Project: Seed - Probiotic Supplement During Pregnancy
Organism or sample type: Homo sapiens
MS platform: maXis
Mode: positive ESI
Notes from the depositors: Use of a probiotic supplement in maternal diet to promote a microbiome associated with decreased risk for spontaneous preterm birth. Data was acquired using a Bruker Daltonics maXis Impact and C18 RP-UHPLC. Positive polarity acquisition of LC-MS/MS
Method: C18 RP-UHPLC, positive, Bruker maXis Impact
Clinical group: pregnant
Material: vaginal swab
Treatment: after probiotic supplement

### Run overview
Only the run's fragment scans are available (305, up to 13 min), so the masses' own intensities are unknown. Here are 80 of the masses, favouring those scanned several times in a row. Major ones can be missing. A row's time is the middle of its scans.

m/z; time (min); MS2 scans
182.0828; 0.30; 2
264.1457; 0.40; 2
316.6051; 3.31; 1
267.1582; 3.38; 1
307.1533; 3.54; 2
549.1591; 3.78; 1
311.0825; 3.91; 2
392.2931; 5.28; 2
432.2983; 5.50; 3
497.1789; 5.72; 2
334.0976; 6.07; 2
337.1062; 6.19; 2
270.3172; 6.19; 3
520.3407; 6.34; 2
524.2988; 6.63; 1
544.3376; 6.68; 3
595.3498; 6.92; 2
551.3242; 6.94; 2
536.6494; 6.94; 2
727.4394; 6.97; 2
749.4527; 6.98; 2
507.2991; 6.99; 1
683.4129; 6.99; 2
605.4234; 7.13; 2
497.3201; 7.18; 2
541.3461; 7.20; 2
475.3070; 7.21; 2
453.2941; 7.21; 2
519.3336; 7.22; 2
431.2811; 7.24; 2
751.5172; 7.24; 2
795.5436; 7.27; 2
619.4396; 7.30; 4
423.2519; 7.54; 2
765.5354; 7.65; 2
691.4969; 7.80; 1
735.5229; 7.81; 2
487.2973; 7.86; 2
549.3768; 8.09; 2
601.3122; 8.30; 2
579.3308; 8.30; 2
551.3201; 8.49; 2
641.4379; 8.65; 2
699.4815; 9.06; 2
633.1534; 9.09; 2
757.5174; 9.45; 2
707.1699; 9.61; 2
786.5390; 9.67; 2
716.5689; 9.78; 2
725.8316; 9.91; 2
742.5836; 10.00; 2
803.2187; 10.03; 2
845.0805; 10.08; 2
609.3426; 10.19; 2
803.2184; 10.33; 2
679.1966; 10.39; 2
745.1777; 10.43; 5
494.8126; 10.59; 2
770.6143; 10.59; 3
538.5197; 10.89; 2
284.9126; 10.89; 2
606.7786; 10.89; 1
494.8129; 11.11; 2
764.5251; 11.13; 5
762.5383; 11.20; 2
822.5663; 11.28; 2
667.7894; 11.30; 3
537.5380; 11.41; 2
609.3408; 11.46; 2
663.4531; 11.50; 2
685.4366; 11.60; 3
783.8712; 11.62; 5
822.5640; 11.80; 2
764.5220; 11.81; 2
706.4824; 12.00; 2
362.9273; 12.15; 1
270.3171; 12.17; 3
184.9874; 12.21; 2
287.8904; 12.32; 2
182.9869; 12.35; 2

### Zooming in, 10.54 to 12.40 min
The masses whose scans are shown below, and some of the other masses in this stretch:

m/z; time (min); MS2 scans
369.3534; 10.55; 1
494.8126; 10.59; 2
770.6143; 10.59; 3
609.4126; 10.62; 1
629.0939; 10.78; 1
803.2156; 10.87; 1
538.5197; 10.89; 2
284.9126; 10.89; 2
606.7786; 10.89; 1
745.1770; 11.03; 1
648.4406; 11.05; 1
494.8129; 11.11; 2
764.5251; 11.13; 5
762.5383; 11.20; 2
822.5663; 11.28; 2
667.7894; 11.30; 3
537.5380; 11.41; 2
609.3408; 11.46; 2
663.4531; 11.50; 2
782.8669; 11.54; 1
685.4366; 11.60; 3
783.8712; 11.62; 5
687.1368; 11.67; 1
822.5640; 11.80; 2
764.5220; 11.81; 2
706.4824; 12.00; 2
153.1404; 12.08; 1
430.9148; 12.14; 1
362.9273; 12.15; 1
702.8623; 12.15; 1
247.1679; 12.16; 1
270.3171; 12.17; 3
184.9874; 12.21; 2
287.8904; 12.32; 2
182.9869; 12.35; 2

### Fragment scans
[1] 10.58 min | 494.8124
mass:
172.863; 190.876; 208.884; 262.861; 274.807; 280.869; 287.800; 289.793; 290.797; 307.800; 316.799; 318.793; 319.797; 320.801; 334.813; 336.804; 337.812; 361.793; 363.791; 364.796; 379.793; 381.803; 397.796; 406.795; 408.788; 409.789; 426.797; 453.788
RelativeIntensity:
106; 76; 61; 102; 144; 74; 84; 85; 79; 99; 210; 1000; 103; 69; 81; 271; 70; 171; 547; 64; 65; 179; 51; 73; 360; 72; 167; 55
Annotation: Reads as inorganic or metal-containing ion. (p = 0.80)

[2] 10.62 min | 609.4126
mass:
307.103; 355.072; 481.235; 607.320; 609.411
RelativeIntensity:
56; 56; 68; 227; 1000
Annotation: Reads as siloxane background ion. This scan alone may not settle the call. (p = 0.93)

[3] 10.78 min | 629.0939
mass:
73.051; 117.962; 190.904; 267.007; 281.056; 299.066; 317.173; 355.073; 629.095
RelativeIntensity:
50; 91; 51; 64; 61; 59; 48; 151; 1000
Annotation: Reads as siloxane background ion. (p = 0.95)

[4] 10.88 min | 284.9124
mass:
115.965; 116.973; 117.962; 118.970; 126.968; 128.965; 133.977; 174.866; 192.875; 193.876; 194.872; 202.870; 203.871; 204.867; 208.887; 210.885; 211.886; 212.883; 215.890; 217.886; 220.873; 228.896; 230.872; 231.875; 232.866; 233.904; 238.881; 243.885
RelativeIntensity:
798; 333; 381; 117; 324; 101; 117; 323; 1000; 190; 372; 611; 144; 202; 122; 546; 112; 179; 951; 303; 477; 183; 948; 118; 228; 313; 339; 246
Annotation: Reads as inorganic or metal-containing ion. (p = 0.80)

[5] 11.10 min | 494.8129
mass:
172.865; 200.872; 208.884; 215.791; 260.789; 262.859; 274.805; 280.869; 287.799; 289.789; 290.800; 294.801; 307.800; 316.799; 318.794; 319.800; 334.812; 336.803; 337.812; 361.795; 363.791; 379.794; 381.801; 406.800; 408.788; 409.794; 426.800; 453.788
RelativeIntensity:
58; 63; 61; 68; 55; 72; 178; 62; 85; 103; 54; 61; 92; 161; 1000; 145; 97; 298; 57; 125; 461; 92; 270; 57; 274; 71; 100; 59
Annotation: Reads as inorganic or metal-containing ion. (p = 0.80)

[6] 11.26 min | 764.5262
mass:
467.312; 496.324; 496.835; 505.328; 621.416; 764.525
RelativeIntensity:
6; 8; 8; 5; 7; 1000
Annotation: Ion formula probably C43H75NO8P+. This scan alone may not settle the call. (p = 0.79).
Peaks: 467.312: C23H48O7P+; 496.324: C27H47NO5P+; 505.328: C26H50O7P+; 764.525: C43H75NO8P+ (precursor)

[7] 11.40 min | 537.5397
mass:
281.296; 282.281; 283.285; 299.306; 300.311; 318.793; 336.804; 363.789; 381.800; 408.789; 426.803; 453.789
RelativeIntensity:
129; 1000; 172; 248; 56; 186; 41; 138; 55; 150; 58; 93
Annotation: Tentatively N-[2-(hexadecanoylamino)ethyl]hexadecanamide, CCCCCCCCCCCCCCCC(=O)NCCNC(=O)CCCCCCCCCCCCCCC or a related isomer (C34H68N2O2, [M+H]+). (p = 0.65).
Peaks: 281.296: C18H37N2+; 282.281: C18H36NO+; 299.306: C18H39N2O+

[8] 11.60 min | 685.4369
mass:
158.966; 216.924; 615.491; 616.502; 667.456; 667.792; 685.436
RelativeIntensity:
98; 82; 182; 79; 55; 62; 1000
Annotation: The ion is C42H63NaO4P+. Another ion of the same compound would help confirm this.

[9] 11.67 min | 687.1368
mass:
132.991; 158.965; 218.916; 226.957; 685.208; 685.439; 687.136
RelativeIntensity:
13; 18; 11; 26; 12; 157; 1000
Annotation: Reads as inorganic or metal-containing ion. This scan alone may not settle the call. (p = 0.76)

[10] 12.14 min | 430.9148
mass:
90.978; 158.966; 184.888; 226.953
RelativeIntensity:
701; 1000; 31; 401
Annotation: Reads as salt cluster ion. (p = 0.80)

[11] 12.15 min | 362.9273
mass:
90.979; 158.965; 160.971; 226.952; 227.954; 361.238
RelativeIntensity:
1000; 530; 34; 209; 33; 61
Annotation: Reads as salt cluster ion. (p = 0.80)

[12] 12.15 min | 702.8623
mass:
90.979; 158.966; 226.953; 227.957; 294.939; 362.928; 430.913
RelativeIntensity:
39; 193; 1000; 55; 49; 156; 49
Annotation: Reads as salt cluster ion. (p = 0.82)

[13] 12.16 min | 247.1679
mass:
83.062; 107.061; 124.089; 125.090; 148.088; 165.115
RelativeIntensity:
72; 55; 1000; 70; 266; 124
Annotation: Ion formula probably C12H19N6+. (p = 0.74).
Peaks: 83.062: C4H7N2+; 107.061: C6H7N2+; 124.089: C6H10N3+; 148.088: C8H10N3+ loss of C4H9N3; 165.115: C8H13N4+ loss of C4H6N2

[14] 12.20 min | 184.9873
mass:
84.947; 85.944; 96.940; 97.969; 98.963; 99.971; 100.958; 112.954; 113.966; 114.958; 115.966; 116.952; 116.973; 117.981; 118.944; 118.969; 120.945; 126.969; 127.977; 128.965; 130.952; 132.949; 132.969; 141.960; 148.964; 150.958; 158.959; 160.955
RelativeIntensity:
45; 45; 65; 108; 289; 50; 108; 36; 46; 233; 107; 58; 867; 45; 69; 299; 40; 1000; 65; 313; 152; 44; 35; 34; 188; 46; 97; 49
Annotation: Reads as inorganic or metal-containing ion. (p = 0.80)

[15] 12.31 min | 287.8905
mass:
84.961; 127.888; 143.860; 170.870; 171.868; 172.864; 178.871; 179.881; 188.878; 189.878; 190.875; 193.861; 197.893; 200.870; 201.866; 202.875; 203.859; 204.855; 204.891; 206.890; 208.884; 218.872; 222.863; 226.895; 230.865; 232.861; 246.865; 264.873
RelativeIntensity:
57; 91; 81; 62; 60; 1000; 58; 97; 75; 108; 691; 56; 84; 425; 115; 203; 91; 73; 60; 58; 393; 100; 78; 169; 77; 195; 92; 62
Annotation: Reads as inorganic or metal-containing ion. (p = 0.80)

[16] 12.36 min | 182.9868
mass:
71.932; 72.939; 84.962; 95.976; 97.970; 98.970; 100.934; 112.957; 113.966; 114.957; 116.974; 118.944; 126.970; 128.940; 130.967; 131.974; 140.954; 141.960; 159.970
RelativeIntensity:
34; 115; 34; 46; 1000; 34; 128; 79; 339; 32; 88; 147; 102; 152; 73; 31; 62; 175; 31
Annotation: Reads as inorganic or metal-containing ion. (p = 0.80)

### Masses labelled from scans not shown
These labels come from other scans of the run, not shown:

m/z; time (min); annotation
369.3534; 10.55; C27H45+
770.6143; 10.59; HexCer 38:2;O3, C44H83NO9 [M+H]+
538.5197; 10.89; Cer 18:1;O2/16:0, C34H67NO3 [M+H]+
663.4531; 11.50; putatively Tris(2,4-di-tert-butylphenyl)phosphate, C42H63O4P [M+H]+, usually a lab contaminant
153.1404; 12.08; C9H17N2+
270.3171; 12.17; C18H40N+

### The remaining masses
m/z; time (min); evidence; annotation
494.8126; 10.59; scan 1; probably an inorganic or metal-containing ion
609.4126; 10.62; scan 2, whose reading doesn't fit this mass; not assigned
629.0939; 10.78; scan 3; probably a siloxane background ion
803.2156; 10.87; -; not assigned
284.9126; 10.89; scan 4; probably an inorganic or metal-containing ion
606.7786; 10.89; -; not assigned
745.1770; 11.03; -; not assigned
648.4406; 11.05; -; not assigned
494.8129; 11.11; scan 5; probably an inorganic or metal-containing ion
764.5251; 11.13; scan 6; tentatively C43H75NO8P+
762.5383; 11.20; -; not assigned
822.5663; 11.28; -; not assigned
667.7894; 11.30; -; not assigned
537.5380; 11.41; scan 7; tentatively N-[2-(hexadecanoylamino)ethyl]hexadecanamide or an isomer, C34H68N2O2 [M+H]+, usually a lab contaminant
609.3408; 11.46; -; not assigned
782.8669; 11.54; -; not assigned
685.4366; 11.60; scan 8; probably C42H63NaO4P+
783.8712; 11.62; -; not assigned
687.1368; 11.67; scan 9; probably an inorganic or metal-containing ion
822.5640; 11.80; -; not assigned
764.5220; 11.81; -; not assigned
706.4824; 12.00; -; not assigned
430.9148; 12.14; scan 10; probably a salt cluster ion
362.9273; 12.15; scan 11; probably a salt cluster ion
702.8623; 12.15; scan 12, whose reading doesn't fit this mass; not assigned
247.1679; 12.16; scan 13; tentatively C12H19N6+
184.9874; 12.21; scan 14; probably an inorganic or metal-containing ion
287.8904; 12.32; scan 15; probably an inorganic or metal-containing ion
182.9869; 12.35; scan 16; probably an inorganic or metal-containing ion